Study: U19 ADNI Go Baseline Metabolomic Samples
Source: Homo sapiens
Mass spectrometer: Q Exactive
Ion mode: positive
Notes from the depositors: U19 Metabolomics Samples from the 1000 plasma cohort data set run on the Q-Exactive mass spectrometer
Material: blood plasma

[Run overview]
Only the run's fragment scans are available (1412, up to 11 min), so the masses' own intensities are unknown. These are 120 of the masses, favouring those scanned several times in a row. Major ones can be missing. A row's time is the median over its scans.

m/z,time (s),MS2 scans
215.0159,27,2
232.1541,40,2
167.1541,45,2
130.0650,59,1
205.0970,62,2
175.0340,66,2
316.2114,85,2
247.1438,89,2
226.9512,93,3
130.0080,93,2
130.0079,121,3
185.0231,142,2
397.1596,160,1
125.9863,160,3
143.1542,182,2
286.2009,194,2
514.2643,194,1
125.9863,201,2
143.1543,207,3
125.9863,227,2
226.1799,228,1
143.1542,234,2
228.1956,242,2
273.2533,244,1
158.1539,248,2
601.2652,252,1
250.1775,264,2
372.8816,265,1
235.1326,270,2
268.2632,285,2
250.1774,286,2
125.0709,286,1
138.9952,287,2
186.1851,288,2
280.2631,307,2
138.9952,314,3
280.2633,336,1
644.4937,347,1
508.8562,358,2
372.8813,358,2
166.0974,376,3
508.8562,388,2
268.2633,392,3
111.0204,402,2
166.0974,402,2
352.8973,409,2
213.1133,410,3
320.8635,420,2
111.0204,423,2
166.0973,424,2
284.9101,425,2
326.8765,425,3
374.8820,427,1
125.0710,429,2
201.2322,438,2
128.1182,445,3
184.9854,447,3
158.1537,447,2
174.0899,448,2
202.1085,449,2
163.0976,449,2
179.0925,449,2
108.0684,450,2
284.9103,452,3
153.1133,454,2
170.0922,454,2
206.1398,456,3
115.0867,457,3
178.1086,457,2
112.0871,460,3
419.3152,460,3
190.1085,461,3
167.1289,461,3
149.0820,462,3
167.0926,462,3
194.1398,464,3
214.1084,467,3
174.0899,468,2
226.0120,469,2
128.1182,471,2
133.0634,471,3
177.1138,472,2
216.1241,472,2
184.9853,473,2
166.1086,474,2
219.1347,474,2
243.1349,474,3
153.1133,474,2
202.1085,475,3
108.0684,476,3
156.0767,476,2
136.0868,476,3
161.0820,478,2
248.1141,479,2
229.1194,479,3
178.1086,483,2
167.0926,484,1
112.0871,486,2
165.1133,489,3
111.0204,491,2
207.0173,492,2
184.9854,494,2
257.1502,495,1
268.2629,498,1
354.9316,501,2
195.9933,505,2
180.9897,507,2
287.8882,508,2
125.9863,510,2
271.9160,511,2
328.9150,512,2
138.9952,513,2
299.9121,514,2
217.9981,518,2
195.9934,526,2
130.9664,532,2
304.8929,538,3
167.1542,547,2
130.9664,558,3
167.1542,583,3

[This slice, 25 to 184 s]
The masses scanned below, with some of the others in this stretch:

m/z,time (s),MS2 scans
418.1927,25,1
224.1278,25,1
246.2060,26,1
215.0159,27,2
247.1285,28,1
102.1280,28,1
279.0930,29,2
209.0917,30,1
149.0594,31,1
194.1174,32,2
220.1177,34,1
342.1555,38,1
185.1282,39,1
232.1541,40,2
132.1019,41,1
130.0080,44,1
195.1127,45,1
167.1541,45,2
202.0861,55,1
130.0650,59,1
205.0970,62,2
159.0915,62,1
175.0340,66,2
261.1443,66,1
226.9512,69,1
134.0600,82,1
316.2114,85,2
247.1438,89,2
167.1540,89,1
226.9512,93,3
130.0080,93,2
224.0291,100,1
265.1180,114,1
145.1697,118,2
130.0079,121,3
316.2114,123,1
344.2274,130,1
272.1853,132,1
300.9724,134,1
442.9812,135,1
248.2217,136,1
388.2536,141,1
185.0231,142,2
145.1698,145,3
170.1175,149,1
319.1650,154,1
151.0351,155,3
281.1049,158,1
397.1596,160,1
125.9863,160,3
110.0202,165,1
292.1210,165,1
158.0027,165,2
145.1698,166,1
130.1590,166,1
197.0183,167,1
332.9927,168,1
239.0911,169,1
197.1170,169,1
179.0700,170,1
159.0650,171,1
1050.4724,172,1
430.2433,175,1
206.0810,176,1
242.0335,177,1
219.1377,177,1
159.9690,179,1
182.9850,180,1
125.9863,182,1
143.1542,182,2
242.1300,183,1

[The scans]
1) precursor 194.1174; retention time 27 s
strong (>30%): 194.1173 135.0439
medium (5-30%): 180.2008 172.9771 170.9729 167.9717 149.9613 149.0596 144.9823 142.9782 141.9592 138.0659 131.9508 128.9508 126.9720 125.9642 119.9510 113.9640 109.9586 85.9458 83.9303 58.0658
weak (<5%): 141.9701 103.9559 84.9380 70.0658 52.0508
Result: Ion formula C11H16NO2+; adduct and structure open. A better scan would help confirm this.

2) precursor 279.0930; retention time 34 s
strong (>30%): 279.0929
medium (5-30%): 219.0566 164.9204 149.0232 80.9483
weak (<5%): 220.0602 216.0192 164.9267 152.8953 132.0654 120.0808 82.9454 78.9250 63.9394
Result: Fragments with one fitting formula: 120.0808 C8H10N+.

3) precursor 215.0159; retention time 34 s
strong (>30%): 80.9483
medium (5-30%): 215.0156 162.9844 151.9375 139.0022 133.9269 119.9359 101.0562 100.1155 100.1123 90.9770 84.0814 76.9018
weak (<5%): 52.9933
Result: Likely inorganic or metal-containing ion.

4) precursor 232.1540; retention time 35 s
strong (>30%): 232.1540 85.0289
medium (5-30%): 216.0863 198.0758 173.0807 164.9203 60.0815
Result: acylcarnitine; CAR 4:0; C11H21NO4; [M+H]+.
Peak assignments: 60.0815 C3H10N+; 85.0289 C4H5O2+; 173.0807 C8H13O4+ (C3H9N lost); 232.1540 C11H22NO4+ (precursor)

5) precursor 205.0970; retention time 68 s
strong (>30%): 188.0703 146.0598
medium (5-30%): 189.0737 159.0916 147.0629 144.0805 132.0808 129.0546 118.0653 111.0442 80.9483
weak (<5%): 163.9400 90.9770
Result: Formula C11H12N2O2, ion [M+H]+. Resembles Tryptophan (NC(Cc1c[nH]c2ccccc12)C(=O)O) but not peak for peak; possibly an isomer. Alternative with the same formula: O=C(O)CNCc1c[nH]c2ccccc12.
Peak assignments: 118.0653 C8H8N+ (C3H5NO2 lost); 132.0808 C9H10N+ (C2H3NO2 lost); 144.0805 C10H10N+ (CH3NO2 lost); 146.0598 C9H8NO+ (C2H5NO lost); 159.0916 C10H11N2+ (CH2O2 lost); 188.0703 C11H10NO2+ (NH3 lost)

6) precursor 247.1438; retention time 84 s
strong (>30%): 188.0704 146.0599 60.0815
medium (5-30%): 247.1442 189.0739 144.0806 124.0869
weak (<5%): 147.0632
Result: Putatively Hypaphorine (C14H18N2O2, [M+H]+): C[N+](C)(C)C(Cc1c[nH]c2ccccc12)C(=O)[O-]. Belongs to Carboxylic acids and derivatives.
Peak assignments: 60.0815 C3H10N+ protonated trimethylamine; 144.0806 C10H10N+; 146.0599 C9H8NO+; 188.0704 C11H10NO2+ (C3H9N lost); 247.1442 C14H19N2O2+ (precursor)

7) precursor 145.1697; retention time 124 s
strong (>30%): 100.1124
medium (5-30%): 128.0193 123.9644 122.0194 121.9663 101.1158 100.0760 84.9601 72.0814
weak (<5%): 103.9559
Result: Likely formula C8H20N2 ([M+H]+, ion C8H21N2+). Likely class: Organonitrogen compounds.
Peak assignments: 72.0814 C4H10N+ (C4H11N lost); 100.1124 C6H14N+ (C2H7N lost)

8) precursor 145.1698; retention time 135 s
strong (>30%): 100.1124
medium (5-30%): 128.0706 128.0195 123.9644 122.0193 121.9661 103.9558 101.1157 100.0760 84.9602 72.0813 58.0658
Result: Likely formula C8H20N2 ([M+H]+, ion C8H21N2+). Likely class: Organonitrogen compounds.
Structure candidates for C8H20N2 [M+H]+, most likely first: N,N'-diethylbutane-1,4-diamine, CCNCCCCNCC: 27%; something else: 73%
Peak assignments: 58.0658 C3H8N+ (C5H13N lost); 72.0813 C4H10N+ (C4H11N lost); 100.1124 C6H14N+ (C2H7N lost)

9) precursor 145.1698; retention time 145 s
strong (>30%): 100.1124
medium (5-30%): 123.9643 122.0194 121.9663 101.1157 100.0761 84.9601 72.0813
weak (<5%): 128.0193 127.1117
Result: Likely formula C8H20N2 ([M+H]+, ion C8H21N2+). Likely class: Organonitrogen compounds.
Structure candidates for C8H20N2 [M+H]+, most likely first: N,N'-diethylbutane-1,4-diamine, CCNCCCCNCC: 28%; something else: 72%
Peak assignments: 72.0813 C4H10N+ (C4H11N lost); 100.1124 C6H14N+ (C2H7N lost)

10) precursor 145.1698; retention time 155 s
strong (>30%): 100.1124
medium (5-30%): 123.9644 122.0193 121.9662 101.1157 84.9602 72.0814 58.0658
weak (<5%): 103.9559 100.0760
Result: Likely formula C8H20N2 ([M+H]+, ion C8H21N2+).
Structure candidates for C8H20N2 [M+H]+, most likely first: N,N'-diethylbutane-1,4-diamine, CCNCCCCNCC: 27%; something else: 73%
Peak assignments: 58.0658 C3H8N+ (C5H13N lost); 72.0814 C4H10N+ (C4H11N lost); 100.1124 C6H14N+ (C2H7N lost)

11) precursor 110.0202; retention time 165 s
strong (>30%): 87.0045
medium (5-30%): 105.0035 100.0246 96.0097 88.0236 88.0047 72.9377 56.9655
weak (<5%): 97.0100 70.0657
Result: Likely inorganic or metal-containing ion.

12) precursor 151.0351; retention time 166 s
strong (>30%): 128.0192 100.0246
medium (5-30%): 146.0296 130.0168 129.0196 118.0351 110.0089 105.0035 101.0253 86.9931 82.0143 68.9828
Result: Likely magnesium adduct ion: MgC5H7N2O2+.

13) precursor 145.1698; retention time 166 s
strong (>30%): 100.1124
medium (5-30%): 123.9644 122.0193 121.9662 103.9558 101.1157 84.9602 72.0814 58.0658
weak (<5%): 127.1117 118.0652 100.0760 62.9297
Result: Likely formula C8H20N2 ([M+H]+, ion C8H21N2+). Likely class: Organonitrogen compounds.
Structure candidates for C8H20N2 [M+H]+, most likely first: N,N'-diethylbutane-1,4-diamine, CCNCCCCNCC: 28%; something else: 72%
Peak assignments: 58.0658 C3H8N+ (C5H13N lost); 72.0814 C4H10N+ (C4H11N lost); 100.1124 C6H14N+ (C2H7N lost)

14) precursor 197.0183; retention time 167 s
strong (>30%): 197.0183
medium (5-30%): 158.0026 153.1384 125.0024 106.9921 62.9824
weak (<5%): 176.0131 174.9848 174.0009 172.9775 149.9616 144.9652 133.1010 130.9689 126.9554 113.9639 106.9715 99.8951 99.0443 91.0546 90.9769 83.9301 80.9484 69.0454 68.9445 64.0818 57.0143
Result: Unknown.

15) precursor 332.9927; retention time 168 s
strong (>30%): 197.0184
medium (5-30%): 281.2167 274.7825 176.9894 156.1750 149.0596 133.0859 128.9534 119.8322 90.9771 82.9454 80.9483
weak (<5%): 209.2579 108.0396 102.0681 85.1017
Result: Unassigned.

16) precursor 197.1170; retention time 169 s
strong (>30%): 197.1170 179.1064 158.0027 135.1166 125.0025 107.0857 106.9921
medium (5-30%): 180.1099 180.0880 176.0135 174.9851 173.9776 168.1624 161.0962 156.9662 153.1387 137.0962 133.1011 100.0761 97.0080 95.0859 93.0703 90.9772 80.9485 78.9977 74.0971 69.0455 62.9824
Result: Likely Loliolide, CC1(C)CC(O)CC2(C)OC(=O)C=C12 (C11H16O3, [M+H]+).

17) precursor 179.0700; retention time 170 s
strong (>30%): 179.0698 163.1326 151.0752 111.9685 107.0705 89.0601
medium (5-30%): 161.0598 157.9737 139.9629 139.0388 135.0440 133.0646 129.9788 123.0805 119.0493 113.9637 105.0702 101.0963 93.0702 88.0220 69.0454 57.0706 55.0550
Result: Ion formula probably C10H11O3+. May be an in-source fragment.

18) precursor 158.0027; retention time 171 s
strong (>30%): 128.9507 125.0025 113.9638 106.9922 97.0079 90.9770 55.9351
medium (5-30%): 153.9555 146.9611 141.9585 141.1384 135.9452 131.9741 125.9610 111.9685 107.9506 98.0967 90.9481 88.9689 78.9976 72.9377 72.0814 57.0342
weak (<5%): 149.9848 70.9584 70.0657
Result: No confident match or formula.

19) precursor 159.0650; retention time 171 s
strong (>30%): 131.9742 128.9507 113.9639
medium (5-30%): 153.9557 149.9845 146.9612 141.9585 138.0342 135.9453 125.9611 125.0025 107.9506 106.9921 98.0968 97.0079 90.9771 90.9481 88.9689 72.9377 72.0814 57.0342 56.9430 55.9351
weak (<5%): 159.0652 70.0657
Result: Ion formula probably C7H11O4+. May be an in-source fragment. Much of the strong signal is not assigned to this ion.

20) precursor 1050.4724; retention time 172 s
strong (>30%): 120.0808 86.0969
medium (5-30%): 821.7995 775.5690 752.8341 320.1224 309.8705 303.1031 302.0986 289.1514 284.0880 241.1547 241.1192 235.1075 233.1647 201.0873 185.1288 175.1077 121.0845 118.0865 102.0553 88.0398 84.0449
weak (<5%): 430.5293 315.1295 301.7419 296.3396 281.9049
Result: Ion formula probably C45H68N11O18+.
Peak assignments: 84.0449 C4H6NO+; 86.0969 C5H12N+; 88.0398 C3H6NO2+; 102.0553 C4H8NO2+; 118.0865 C5H12NO2+; 120.0808 C8H10N+; 175.1077 C7H15N2O3+; 185.1288 C9H17N2O2+; 201.0873 C8H13N2O4+; 233.1647 C14H21N2O+; 235.1075 C12H15N2O3+; 241.1547 C12H21N2O3+; 284.0880 C11H14N3O6+; 302.0986 C11H16N3O7+

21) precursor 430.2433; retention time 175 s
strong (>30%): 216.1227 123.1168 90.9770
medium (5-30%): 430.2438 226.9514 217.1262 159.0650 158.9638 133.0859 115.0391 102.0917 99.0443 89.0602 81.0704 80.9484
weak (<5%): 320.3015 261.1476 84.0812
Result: Tentatively COC(=O)CCC(=O)OCCN1C(C)(C)CC(OC(=O)CCC(=O)OC)CC1(C)C (C21H35NO8, [M+H]+).
Structure candidates for C21H35NO8 [M+H]+, most likely first: COC(=O)CCC(=O)OCCN1C(C)(C)CC(OC(=O)CCC(=O)OC)CC1(C)C: 65%; something else: 35%
Peak assignments: 81.0704 C6H9+; 84.0812 C5H10N+; 89.0602 C4H9O2+; 99.0443 C5H7O2+; 102.0917 C5H12NO+; 115.0391 C5H7O3+; 123.1168 C9H15+; 133.0859 C6H13O3+; 159.0650 C7H11O4+; 216.1227 C10H18NO4+; 430.2438 C21H36NO8+ (precursor)

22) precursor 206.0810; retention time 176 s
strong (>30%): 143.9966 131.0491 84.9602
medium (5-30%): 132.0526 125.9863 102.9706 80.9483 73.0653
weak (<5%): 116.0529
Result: Ion formula C11H12NO3+; adduct and structure open. Much of the strong signal is not assigned to this ion.

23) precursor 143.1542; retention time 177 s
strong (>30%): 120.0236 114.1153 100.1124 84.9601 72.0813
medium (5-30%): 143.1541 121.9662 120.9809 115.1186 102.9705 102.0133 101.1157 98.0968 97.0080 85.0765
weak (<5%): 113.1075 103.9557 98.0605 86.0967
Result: Likely formula C8H18N2 ([M+H]+, ion C8H19N2+).
Peak assignments: 72.0813 C4H10N+ (C4H9N lost); 85.0765 C4H9N2+ (C4H10 lost); 86.0967 C5H12N+ (C3H7N lost); 98.0968 C6H12N+ (C2H7N lost); 100.1124 C6H14N+ (C2H5N lost); 113.1075 C6H13N2+ (C2H6 lost); 143.1541 C8H19N2+ (precursor)

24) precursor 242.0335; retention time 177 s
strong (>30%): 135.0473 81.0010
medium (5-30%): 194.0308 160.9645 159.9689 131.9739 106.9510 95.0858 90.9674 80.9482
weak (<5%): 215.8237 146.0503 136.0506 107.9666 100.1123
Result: Tentatively methyl N-(4-methylsulfonylbutyl)carbamodithioate, CSC(=S)NCCCCS(C)(=O)=O (C7H15NO2S3, [M+H]+). Likely class: Sulfonyls.
Structure candidates for C7H15NO2S3 [M+H]+, most likely first: methyl N-(4-methylsulfonylbutyl)carbamodithioate, CSC(=S)NCCCCS(C)(=O)=O: 69%; something else: 31%
Peak assignments: 81.0010 CH5O2S+; 90.9674 C2H3S2+; 95.0858 C7H11+; 100.1123 C6H14N+; 135.0473 C5H11O2S+; 194.0308 C6H12NO2S2+ (CH4S lost)

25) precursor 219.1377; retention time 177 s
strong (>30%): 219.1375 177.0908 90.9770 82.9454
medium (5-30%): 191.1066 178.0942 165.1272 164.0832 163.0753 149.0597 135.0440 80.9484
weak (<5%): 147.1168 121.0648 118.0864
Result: Likely formula C14H18O2 ([M+H]+, ion C14H19O2+).
Structure candidates for C14H18O2 [M+H]+, most likely first: 2,2,7,7-tetramethyl-3,6-dihydrofuro[3,2-g][1]benzofuran, CC1(C)Cc2ccc3c(c2O1)OC(C)(C)C3: 37%; 2,2-dimethyl-7-(2-methylprop-2-enoxy)-3H-1-benzofuran, C=C(C)COc1cccc2c1OC(C)(C)C2: 16%; 3,8-dimethyl-2,3,4,7,8,9-hexahydropyrano[2,3-g]chromene, CC1COc2cc3c(cc2C1)OCC(C)C3: 6%; something else: 41%
Peak assignments: 121.0648 C8H9O+ (C6H10O lost); 135.0440 C8H7O2+ (C6H12 lost); 147.1168 C11H15+ (C3H4O2 lost); 149.0597 C9H9O2+ (C5H10 lost); 163.0753 C10H11O2+ (C4H8 lost); 164.0832 C10H12O2+•; 165.1272 C11H17O+ (C3H2O lost); 177.0908 C11H13O2+ (C3H6 lost); 191.1066 C12H15O2+ (C2H4 lost); 219.1375 C14H19O2+ (precursor)

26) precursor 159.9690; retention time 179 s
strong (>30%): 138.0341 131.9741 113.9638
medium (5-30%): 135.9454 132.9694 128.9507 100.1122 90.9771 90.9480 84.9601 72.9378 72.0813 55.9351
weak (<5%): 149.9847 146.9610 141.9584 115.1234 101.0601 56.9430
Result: Likely inorganic or metal-containing ion.

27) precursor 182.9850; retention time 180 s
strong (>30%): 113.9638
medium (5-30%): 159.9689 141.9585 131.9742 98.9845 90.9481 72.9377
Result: Likely inorganic or metal-containing ion.

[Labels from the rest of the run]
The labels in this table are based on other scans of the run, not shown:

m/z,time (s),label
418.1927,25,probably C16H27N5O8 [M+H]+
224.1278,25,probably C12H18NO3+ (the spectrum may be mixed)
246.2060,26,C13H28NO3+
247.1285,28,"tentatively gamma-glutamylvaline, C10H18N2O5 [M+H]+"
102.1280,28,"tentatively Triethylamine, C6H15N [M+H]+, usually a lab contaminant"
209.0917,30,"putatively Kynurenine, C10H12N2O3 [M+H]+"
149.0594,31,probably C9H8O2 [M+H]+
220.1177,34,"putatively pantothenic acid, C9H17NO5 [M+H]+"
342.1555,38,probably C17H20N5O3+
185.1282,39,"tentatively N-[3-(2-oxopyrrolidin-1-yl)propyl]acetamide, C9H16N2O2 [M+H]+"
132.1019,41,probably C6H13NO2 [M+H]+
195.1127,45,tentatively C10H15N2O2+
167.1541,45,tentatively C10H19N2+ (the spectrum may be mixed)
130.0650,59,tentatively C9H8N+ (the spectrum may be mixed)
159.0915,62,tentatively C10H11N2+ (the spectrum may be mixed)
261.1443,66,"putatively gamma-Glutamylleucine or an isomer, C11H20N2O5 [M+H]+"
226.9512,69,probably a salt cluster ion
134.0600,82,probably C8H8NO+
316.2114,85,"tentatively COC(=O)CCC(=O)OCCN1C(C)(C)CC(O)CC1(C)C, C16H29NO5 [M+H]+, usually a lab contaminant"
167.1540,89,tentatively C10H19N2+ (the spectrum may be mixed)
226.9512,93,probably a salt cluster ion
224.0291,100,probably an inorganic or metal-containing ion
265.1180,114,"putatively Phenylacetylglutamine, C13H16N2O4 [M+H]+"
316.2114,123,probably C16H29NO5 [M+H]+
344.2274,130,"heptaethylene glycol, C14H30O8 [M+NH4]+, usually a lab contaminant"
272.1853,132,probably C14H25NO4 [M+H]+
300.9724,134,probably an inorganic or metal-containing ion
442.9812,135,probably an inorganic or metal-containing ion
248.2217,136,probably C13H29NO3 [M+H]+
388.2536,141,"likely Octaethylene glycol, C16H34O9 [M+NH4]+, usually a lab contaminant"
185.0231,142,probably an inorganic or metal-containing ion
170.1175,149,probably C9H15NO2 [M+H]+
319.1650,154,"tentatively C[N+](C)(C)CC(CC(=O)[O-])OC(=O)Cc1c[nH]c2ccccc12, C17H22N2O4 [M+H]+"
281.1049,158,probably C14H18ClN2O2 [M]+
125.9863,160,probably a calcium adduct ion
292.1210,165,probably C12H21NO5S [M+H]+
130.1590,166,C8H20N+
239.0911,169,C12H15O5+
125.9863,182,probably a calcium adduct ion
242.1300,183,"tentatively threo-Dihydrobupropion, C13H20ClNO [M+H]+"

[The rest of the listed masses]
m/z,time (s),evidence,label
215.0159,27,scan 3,probably an inorganic or metal-containing ion
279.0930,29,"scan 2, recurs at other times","no label (perhaps background, or a peak's tail)"
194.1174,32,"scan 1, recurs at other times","probably C11H16NO2+ (perhaps background, or a peak's tail)"
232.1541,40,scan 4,"CAR 4:0, C11H21NO4 [M+H]+"
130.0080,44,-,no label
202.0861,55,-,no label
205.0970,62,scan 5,"tentatively Tryptophan or an isomer, C11H12N2O2 [M+H]+"
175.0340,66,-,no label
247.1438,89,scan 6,"putatively Hypaphorine, C14H18N2O2 [M+H]+"
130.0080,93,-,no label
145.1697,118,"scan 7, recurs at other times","probably C8H20N2 [M+H]+ (perhaps background, or a peak's tail)"
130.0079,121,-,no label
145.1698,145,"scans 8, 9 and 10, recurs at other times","probably C8H20N2 [M+H]+ (perhaps background, or a peak's tail)"
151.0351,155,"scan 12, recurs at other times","probably a magnesium adduct ion (perhaps background, or a peak's tail)"
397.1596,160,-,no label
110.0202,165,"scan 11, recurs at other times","probably an inorganic or metal-containing ion (perhaps background, or a peak's tail)"
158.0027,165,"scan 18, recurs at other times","no label (perhaps background, or a peak's tail)"
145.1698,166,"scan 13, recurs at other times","probably C8H20N2 [M+H]+ (perhaps background, or a peak's tail)"
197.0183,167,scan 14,no label
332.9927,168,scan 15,no label
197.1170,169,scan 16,"likely Loliolide, C11H16O3 [M+H]+"
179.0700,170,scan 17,tentatively C10H11O3+
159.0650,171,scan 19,tentatively C7H11O4+ (the spectrum may be mixed)
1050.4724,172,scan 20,tentatively C45H68N11O18+
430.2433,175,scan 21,"tentatively COC(=O)CCC(=O)OCCN1C(C)(C)CC(OC(=O)CCC(=O)OC)CC1(C)C, C21H35NO8 [M+H]+, usually a lab contaminant"
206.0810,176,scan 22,probably C11H12NO3+ (the spectrum may be mixed)
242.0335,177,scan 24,"tentatively methyl N-(4-methylsulfonylbutyl)carbamodithioate, C7H15NO2S3 [M+H]+"
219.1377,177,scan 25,probably C14H18O2 [M+H]+
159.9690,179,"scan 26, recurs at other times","probably an inorganic or metal-containing ion (perhaps background, or a peak's tail)"
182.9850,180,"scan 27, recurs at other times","probably an inorganic or metal-containing ion (perhaps background, or a peak's tail)"
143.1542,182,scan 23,probably C8H18N2 [M+H]+